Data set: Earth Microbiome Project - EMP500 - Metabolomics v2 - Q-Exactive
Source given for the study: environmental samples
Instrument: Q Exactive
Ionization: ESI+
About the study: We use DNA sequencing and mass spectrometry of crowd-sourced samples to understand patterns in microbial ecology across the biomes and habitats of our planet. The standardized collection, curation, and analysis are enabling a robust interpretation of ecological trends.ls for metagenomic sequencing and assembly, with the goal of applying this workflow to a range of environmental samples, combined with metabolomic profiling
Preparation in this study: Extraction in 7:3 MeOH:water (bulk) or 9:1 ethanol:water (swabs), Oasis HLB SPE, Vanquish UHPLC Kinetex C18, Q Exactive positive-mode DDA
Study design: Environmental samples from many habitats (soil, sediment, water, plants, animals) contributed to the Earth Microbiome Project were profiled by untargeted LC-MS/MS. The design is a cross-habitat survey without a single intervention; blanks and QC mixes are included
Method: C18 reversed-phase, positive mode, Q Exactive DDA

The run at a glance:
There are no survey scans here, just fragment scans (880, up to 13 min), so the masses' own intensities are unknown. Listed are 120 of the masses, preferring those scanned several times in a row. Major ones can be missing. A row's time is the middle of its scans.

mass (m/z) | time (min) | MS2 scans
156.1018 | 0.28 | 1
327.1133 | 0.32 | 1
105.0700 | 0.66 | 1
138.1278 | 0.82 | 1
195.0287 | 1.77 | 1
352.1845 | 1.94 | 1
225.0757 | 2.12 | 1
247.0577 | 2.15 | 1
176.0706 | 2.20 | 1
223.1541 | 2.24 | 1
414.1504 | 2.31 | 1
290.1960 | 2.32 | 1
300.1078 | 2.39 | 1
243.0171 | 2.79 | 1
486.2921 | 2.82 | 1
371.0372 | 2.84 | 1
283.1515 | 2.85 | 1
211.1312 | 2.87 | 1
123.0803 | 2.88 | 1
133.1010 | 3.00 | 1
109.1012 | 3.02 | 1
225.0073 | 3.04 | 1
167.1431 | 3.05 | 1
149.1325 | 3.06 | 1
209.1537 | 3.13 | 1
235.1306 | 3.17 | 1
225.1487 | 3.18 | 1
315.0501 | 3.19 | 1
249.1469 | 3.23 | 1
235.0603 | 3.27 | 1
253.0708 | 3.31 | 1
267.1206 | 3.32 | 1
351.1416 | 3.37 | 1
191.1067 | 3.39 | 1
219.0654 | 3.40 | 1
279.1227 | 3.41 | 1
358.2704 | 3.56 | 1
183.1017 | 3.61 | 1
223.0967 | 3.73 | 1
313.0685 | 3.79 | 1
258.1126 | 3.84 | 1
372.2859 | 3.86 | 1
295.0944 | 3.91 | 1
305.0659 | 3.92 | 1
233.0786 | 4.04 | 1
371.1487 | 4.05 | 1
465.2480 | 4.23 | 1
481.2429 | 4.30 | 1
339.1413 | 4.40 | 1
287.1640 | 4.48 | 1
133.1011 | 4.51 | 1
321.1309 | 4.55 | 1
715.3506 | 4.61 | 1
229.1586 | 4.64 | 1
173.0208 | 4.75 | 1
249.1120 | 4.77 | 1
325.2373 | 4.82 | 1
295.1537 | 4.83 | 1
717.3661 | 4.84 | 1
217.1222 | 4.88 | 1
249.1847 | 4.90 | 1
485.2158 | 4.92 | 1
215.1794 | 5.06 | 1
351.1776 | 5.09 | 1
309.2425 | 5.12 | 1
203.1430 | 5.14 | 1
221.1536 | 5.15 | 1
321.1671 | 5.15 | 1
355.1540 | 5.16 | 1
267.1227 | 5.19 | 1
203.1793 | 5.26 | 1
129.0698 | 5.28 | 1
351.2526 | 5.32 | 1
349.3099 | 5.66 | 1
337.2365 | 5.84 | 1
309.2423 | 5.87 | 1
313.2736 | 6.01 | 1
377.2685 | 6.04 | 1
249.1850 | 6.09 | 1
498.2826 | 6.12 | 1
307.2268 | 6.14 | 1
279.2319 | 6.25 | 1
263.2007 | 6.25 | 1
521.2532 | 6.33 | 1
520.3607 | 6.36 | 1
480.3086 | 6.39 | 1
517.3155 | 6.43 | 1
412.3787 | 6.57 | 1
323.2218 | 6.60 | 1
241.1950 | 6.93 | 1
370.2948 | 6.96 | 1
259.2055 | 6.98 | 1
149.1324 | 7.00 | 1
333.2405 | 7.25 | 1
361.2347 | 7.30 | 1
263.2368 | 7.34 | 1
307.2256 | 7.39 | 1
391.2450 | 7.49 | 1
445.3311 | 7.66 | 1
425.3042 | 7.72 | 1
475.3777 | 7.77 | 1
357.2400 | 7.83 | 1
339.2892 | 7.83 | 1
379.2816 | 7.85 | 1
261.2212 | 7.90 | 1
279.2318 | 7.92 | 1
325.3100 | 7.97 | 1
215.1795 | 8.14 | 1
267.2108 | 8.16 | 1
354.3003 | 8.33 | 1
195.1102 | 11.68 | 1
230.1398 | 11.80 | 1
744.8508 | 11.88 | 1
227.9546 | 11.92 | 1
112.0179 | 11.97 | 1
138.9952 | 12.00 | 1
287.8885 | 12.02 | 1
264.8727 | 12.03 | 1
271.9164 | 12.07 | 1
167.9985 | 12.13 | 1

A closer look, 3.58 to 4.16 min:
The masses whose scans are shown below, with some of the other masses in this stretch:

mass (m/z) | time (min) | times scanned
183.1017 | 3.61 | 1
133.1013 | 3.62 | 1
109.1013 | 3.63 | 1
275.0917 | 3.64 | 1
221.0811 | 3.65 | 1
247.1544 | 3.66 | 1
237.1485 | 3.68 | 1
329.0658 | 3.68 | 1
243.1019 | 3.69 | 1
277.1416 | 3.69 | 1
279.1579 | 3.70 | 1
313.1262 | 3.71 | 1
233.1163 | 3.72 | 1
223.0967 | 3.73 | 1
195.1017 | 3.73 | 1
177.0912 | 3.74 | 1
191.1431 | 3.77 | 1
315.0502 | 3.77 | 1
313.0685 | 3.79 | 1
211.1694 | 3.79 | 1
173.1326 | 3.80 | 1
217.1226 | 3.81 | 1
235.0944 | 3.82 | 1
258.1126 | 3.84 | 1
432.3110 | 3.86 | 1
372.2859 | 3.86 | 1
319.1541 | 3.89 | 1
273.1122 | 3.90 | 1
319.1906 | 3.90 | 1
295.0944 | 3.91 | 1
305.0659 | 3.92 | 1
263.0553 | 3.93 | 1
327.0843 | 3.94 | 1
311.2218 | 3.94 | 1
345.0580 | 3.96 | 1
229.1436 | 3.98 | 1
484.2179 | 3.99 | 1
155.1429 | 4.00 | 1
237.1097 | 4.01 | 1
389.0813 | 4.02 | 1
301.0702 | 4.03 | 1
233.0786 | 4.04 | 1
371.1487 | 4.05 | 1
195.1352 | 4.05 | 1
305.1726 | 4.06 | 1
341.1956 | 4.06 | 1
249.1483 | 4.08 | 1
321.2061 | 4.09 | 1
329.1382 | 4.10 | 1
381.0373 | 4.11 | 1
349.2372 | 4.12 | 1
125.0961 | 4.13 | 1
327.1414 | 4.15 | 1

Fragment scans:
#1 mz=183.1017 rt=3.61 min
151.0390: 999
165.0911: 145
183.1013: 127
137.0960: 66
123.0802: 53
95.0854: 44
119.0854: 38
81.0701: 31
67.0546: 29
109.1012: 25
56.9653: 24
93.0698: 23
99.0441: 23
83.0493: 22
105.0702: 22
Composition C10H15O3+; not identified further. Some main peaks are unassigned, so the spectrum may be mixed.

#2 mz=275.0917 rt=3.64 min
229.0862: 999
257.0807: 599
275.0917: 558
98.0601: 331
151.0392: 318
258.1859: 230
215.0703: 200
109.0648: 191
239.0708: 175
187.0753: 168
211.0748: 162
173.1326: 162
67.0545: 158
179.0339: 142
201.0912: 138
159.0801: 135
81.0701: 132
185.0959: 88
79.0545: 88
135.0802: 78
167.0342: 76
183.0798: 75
Composition C15H15O5+; not identified further.
Peaks: 275.0917 C15H15O5+ precursor; 257.0807 C15H13O4+; 239.0708 C15H11O3+; 229.0862 C14H13O3+; 215.0703 C13H11O3+; 211.0748 C14H11O2+; 201.0912 C13H13O2+; 187.0753 C12H11O2+; 185.0959 C13H13O+; 183.0798 C13H11O+; 179.0339 C9H7O4+; 167.0342 C8H7O4+; 159.0801 C11H11O+; 151.0392 C8H7O3+; 135.0802 C9H11O+; 109.0648 C7H9O+; 81.0701 C6H9+; 79.0545 C6H7+; 67.0545 C5H7+

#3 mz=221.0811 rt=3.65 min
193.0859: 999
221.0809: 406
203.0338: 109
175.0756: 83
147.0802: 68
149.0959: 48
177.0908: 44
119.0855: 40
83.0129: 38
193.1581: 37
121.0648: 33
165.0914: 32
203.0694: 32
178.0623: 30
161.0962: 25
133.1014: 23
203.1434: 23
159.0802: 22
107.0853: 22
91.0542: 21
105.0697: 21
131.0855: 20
Composition C12H13O4+; not identified further.
Peaks: 221.0809 C12H13O4+ precursor; 193.0859 C11H13O3+; 177.0908 C11H13O2+; 175.0756 C11H11O2+; 149.0959 C10H13O+; 147.0802 C10H11O+; 119.0855 C9H11+

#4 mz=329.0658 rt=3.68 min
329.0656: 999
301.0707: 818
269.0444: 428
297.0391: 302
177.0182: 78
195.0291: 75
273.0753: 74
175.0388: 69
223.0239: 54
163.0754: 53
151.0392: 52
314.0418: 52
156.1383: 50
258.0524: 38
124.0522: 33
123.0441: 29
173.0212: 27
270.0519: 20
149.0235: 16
Composition C17H13O7+; not identified further.
Peaks: 329.0656 C17H13O7+ precursor; 301.0707 C16H13O6+; 297.0391 C16H9O6+; 273.0753 C15H13O5+; 269.0444 C15H9O5+; 223.0239 C10H7O6+; 195.0291 C9H7O5+; 177.0182 C9H5O4+; 175.0388 C10H7O3+; 151.0392 C8H7O3+

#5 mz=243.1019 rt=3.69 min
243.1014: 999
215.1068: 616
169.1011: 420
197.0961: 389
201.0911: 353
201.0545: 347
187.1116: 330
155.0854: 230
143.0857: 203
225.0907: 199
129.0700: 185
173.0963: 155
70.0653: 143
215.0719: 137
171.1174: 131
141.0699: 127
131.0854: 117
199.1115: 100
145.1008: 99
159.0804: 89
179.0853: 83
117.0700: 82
Neutral losses: CO to 215.1068, C2H2O to 201.0911, CH2O2 to 197.0961, C2H2O3 to 169.1011. Fragments with one fitting formula: 169.1011 C13H13+, 155.0854 C12H11+, 145.1008 C11H13+, 143.0857 C11H11+, 141.0699 C11H9+, 131.0854 C10H11+, 129.0700 C10H9+, 117.0700 C9H9+, 70.0653 C4H8N+. Possible markers: 70.0653 (proline immonium).

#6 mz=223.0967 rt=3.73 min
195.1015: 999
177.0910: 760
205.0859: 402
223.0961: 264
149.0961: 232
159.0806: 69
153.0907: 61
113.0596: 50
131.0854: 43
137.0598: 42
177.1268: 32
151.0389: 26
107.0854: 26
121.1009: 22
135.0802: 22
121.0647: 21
Ion C12H15O4+, likely [M+H]+ of C12H14O4; structure open.
Peaks: 223.0961 C12H15O4+ precursor; 205.0859 C12H13O3+; 195.1015 C11H15O3+; 177.0910 C11H13O2+; 159.0806 C11H11O+; 153.0907 C9H13O2+; 149.0961 C10H13O+; 137.0598 C8H9O2+; 131.0854 C10H11+; 113.0596 C6H9O2+

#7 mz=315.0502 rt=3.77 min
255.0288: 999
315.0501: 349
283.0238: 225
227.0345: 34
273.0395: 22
Composition C16H11O7+; not identified further.

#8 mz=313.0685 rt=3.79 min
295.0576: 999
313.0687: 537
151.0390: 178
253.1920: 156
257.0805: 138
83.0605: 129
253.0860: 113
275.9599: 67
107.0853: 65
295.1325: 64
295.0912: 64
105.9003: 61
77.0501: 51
Tentative composition C15H14NaO6+.
Peaks: 313.0687 C15H14NaO6+ precursor; 295.0576 C15H12NaO5+; 151.0390 C8H7O3+; 107.0853 C8H11+

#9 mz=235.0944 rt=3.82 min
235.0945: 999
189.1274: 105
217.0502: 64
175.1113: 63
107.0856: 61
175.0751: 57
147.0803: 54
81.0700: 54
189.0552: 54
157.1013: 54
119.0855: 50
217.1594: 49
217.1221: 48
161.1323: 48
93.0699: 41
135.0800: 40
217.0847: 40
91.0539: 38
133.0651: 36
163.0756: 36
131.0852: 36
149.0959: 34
Composition C11H16NaO4+; not identified further. This ion alone may not settle the call.
Peaks: 235.0945 C11H16NaO4+ precursor; 175.0751 C11H11O2+; 163.0756 C10H11O2+; 149.0959 C10H13O+; 147.0803 C10H11O+; 135.0800 C9H11O+; 133.0651 C9H9O+; 131.0852 C10H11+; 119.0855 C9H11+; 107.0856 C8H11+; 93.0699 C7H9+; 91.0539 C7H7+; 81.0700 C6H9+

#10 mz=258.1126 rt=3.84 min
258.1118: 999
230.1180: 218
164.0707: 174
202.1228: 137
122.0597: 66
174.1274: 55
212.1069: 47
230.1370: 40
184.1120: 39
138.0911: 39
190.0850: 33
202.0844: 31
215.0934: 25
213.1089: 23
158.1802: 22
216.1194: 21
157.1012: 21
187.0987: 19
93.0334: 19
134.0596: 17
Ion C15H16NO3+, likely [M+H]+ of C15H15NO3; structure open.
Peaks: 258.1118 C15H16NO3+ precursor; 230.1180 C14H16NO2+; 215.0934 C13H13NO2+•; 212.1069 C14H14NO+; 202.1228 C13H16NO+; 184.1120 C13H14N+; 174.1274 C12H16N+; 164.0707 C9H10NO2+; 157.1012 C12H13+; 138.0911 C8H12NO+; 134.0596 C8H8NO+; 122.0597 C7H8NO+; 93.0334 C6H5O+

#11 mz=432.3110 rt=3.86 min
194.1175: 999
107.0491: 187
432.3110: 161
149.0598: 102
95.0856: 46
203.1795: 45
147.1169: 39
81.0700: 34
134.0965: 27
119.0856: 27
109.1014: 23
Composition C26H42NO4+; not identified further.
Peaks: 432.3110 C26H42NO4+ precursor; 203.1795 C15H23+; 194.1175 C11H16NO2+; 149.0598 C9H9O2+; 107.0491 C7H7O+; 95.0856 C7H11+

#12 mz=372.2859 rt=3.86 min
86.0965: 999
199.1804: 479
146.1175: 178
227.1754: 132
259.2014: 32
Ion C19H38N3O4+, likely [M+H]+ of C19H37N3O4; structure open.
Peaks: 227.1754 C12H23N2O2+; 199.1804 C11H23N2O+; 146.1175 C7H16NO2+; 86.0965 C5H12N+

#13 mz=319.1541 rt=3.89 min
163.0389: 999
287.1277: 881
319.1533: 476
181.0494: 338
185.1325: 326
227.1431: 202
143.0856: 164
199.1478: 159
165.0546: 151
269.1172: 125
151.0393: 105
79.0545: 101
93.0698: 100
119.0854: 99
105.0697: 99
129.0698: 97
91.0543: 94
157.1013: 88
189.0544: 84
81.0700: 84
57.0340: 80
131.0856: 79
Composition C18H23O5+; not identified further.
Peaks: 319.1533 C18H23O5+ precursor; 287.1277 C17H19O4+; 269.1172 C17H17O3+; 227.1431 C16H19O+; 199.1478 C15H19+; 189.0544 C11H9O3+; 185.1325 C14H17+; 181.0494 C9H9O4+; 165.0546 C9H9O3+; 163.0389 C9H7O3+; 157.1013 C12H13+; 151.0393 C8H7O3+; 143.0856 C11H11+; 131.0856 C10H11+; 129.0698 C10H9+; 119.0854 C9H11+; 105.0697 C8H9+; 93.0698 C7H9+; 91.0543 C7H7+; 81.0700 C6H9+; 79.0545 C6H7+; 57.0340 C3H5O+

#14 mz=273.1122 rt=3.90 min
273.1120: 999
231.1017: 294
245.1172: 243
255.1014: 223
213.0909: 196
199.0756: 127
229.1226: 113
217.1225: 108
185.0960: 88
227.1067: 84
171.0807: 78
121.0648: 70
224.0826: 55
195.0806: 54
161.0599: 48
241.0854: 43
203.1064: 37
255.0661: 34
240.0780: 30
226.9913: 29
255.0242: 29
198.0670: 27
Composition C16H17O4+; not identified further.
Peaks: 273.1120 C16H17O4+ precursor; 255.1014 C16H15O3+; 245.1172 C15H17O3+; 241.0854 C15H13O3+; 240.0780 C15H12O3+•; 231.1017 C14H15O3+; 229.1226 C15H17O2+; 227.1067 C15H15O2+; 224.0826 C15H12O2+•; 217.1225 C14H17O2+; 213.0909 C14H13O2+; 203.1064 C13H15O2+; 199.0756 C13H11O2+; 195.0806 C14H11O+; 185.0960 C13H13O+; 171.0807 C12H11O+; 161.0599 C10H9O2+; 121.0648 C8H9O+

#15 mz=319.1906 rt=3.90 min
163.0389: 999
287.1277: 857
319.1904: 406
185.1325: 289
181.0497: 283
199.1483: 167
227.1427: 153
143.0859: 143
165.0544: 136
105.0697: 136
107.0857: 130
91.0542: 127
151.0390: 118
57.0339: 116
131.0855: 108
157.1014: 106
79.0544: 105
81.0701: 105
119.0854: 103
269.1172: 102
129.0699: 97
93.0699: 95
Composition C19H27O4+; not identified further.
Peaks: 319.1904 C19H27O4+ precursor; 227.1427 C16H19O+; 199.1483 C15H19+; 185.1325 C14H17+; 181.0497 C9H9O4+; 165.0544 C9H9O3+; 163.0389 C9H7O3+; 157.1014 C12H13+; 151.0390 C8H7O3+; 143.0859 C11H11+; 131.0855 C10H11+; 129.0699 C10H9+; 119.0854 C9H11+; 107.0857 C8H11+; 105.0697 C8H9+; 93.0699 C7H9+; 91.0542 C7H7+; 81.0701 C6H9+; 79.0544 C6H7+; 57.0339 C3H5O+

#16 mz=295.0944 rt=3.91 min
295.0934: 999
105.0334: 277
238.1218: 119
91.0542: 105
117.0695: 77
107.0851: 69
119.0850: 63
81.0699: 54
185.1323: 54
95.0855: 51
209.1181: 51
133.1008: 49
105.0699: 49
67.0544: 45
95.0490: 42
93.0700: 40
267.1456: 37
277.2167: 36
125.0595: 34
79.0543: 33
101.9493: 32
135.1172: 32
Composition C16H16NaO4+; not identified further. This ion alone may not settle the call.
Peaks: 295.0934 C16H16NaO4+ precursor; 133.1008 C10H13+; 125.0595 C7H9O2+; 119.0850 C9H11+; 117.0695 C9H9+; 107.0851 C8H11+; 105.0699 C8H9+; 105.0334 C7H5O+; 95.0855 C7H11+; 95.0490 C6H7O+; 93.0700 C7H9+; 91.0542 C7H7+; 81.0699 C6H9+; 79.0543 C6H7+; 67.0544 C5H7+

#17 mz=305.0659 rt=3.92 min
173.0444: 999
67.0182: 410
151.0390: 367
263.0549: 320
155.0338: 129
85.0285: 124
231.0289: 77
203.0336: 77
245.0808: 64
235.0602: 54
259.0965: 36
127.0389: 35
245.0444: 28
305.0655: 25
Tentative composition C15H13O7+.
Peaks: 305.0655 C15H13O7+ precursor; 263.0549 C13H11O6+; 235.0602 C12H11O5+; 231.0289 C12H7O5+; 203.0336 C11H7O4+; 173.0444 C7H9O5+; 155.0338 C7H7O4+; 151.0390 C8H7O3+; 85.0285 C4H5O2+; 67.0182 C4H3O+

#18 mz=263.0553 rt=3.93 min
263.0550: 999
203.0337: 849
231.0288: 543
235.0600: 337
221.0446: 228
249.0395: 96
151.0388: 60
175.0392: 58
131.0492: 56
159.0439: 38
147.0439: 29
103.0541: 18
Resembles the [M+H-H2O]+ spectrum of IsoFerulic acid (COc1ccc(C=CC(=O)O)cc1O, m/z 177.0546); the precursor differs by +C3H2O3. Ion formula C13H11O6+. The scaffold is a hypothesis.
Peaks: 263.0550 C13H11O6+ precursor; 249.0395 C12H9O6+; 235.0600 C12H11O5+; 231.0288 C12H7O5+; 221.0446 C11H9O5+; 203.0337 C11H7O4+; 175.0392 C10H7O3+; 159.0439 C10H7O2+; 147.0439 C9H7O2+; 131.0492 C9H7O+; 103.0541 C8H7+

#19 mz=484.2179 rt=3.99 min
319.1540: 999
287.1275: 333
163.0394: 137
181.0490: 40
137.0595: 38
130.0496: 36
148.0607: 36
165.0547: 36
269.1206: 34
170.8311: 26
Tentative composition C23H34NO10+.
Peaks: 319.1540 C18H23O5+; 287.1275 C17H19O4+; 163.0394 C9H7O3+

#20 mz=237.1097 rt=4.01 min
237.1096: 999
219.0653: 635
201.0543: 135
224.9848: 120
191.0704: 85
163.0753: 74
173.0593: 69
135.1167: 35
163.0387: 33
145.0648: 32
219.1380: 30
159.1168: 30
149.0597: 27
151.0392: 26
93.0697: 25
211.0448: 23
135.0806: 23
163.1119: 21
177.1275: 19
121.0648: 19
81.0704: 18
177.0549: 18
Tentative composition C11H18NaO4+. This ion alone may not settle the call.

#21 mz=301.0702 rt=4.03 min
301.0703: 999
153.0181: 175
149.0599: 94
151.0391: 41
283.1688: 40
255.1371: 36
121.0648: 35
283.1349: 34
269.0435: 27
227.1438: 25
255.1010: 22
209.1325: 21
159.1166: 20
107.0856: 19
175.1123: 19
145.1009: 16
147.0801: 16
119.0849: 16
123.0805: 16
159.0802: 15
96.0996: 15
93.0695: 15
Composition C16H13O6+; not identified further.
Peaks: 301.0703 C16H13O6+ precursor; 269.0435 C15H9O5+; 153.0181 C7H5O4+; 151.0391 C8H7O3+; 149.0599 C9H9O2+; 121.0648 C8H9O+

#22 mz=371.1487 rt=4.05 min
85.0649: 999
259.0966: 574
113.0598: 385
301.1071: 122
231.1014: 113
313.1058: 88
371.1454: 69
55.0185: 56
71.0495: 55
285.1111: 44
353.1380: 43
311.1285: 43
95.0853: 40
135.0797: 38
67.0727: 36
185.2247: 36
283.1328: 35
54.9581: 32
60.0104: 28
Tentative composition C21H23O6+.
Peaks: 371.1454 C21H23O6+ precursor; 353.1380 C21H21O5+; 311.1285 C19H19O4+; 301.1071 C17H17O5+; 285.1111 C17H17O4+; 259.0966 C15H15O4+; 231.1014 C14H15O3+; 113.0598 C6H9O2+; 85.0649 C5H9O+; 71.0495 C4H7O+; 55.0185 C3H3O+

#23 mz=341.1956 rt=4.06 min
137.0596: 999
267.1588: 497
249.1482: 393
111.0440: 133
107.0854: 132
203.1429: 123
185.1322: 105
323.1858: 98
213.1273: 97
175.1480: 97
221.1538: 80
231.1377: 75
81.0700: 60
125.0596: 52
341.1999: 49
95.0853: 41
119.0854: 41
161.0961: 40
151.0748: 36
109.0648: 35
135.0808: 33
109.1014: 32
Composition C18H29O6+; not identified further.
Peaks: 323.1858 C18H27O5+; 267.1588 C15H23O4+; 249.1482 C15H21O3+; 231.1377 C15H19O2+; 221.1538 C14H21O2+; 213.1273 C15H17O+; 203.1429 C14H19O+; 185.1322 C14H17+; 175.1480 C13H19+; 137.0596 C8H9O2+; 125.0596 C7H9O2+; 119.0854 C9H11+; 111.0440 C6H7O2+; 107.0854 C8H11+; 95.0853 C7H11+; 81.0700 C6H9+

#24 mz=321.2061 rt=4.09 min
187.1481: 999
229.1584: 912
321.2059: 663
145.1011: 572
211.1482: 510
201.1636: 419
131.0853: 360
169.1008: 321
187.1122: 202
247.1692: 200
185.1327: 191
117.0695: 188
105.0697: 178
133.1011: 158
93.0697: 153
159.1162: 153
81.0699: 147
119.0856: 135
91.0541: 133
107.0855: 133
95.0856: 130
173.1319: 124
Ion C19H29O4+, likely [M+H]+ of C19H28O4; structure open.
Peaks: 321.2059 C19H29O4+ precursor; 247.1692 C16H23O2+; 229.1584 C16H21O+; 211.1482 C16H19+; 201.1636 C15H21+; 187.1481 C14H19+; 187.1122 C13H15O+; 185.1327 C14H17+; 173.1319 C13H17+; 169.1008 C13H13+; 159.1162 C12H15+; 145.1011 C11H13+; 133.1011 C10H13+; 131.0853 C10H11+; 119.0856 C9H11+; 117.0695 C9H9+; 107.0855 C8H11+; 105.0697 C8H9+; 95.0856 C7H11+; 93.0697 C7H9+; 91.0541 C7H7+; 81.0699 C6H9+

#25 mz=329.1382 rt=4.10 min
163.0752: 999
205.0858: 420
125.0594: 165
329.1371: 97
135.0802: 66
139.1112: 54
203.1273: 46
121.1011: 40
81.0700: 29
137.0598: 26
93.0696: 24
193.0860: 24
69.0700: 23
Composition C19H21O5+; not identified further.
Peaks: 329.1371 C19H21O5+ precursor; 205.0858 C12H13O3+; 163.0752 C10H11O2+; 139.1112 C9H15O+; 135.0802 C9H11O+; 125.0594 C7H9O2+

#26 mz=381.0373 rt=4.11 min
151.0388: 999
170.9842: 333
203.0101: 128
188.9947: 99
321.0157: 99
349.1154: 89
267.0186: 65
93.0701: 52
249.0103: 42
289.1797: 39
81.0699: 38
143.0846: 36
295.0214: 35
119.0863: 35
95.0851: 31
Fragments with one fitting formula: 93.0701 C7H9+. Formula candidates: C17H14ClO8+, score 0.25.

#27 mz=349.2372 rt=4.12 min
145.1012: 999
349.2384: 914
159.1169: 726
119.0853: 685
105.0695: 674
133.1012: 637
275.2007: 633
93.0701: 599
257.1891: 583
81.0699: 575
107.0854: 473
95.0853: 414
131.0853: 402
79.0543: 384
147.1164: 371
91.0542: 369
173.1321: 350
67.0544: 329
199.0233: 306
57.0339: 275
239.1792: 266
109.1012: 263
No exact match. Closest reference: FA 18:2;O3 ([M+H-2H2O]+ 293.2111), shifted by +56.0262 (+C3H4O). Ion formula C21H33O4+. The formula is firmer than the structure.
Peaks: 349.2384 C21H33O4+ precursor; 275.2007 C18H27O2+; 257.1891 C18H25O+; 239.1792 C18H23+; 173.1321 C13H17+; 159.1169 C12H15+; 147.1164 C11H15+; 145.1012 C11H13+; 133.1012 C10H13+; 131.0853 C10H11+; 119.0853 C9H11+; 109.1012 C8H13+; 107.0854 C8H11+; 105.0695 C8H9+; 95.0853 C7H11+; 93.0701 C7H9+; 91.0542 C7H7+; 81.0699 C6H9+; 79.0543 C6H7+; 67.0544 C5H7+

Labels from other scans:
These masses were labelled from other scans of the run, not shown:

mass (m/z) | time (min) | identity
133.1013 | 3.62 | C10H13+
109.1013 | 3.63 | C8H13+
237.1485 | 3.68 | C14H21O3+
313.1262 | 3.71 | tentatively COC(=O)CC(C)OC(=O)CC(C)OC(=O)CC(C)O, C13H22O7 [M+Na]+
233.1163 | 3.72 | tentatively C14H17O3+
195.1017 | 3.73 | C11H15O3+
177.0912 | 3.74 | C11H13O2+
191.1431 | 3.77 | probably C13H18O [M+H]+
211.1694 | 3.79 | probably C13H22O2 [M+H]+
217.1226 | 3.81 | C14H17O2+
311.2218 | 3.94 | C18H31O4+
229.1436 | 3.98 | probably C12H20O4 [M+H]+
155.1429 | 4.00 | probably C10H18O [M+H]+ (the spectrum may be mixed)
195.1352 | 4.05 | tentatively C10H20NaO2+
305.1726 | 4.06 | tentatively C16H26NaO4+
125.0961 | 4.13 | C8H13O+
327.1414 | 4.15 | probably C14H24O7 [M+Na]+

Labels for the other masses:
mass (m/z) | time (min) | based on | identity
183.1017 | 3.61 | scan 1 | probably C10H15O3+ (the spectrum may be mixed)
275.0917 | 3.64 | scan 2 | C15H15O5+
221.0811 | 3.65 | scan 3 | C12H13O4+
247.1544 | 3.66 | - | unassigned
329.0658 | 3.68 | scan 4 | C17H13O7+
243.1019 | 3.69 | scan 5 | unassigned
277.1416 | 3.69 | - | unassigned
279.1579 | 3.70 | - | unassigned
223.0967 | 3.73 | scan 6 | probably C12H14O4 [M+H]+
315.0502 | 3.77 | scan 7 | C16H11O7+
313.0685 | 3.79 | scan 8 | tentatively C15H14NaO6+
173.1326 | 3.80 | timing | probably [M+H-H2O]+ of the molecule that gives 191.1431 (C13H18O)
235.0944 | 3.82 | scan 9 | probably C11H16NaO4+
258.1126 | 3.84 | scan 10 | probably C15H15NO3 [M+H]+
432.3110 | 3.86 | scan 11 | C26H42NO4+
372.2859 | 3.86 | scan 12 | probably C19H37N3O4 [M+H]+
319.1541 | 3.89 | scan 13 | C18H23O5+
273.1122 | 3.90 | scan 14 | C16H17O4+
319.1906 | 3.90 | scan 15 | C19H27O4+
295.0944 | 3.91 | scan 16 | probably C16H16NaO4+
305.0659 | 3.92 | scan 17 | tentatively C15H13O7+
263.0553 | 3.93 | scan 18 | C13H11O6+
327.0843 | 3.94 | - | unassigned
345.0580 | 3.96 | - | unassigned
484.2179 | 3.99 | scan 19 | tentatively C23H34NO10+
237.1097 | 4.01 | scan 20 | tentatively C11H18NaO4+
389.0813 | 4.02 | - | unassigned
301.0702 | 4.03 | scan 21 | C16H13O6+
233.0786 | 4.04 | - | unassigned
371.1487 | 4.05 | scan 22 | tentatively C21H23O6+
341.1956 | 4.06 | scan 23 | C18H29O6+
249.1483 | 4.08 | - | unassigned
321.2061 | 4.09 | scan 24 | probably C19H28O4 [M+H]+
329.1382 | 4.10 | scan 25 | C19H21O5+
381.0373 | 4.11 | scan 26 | unassigned
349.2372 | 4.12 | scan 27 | C21H33O4+

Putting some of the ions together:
- At 3.77 min, 2 masses probably come from one molecule, C13H18O: 191.1431 [M+H]+ and 173.1326 [M+H-H2O]+.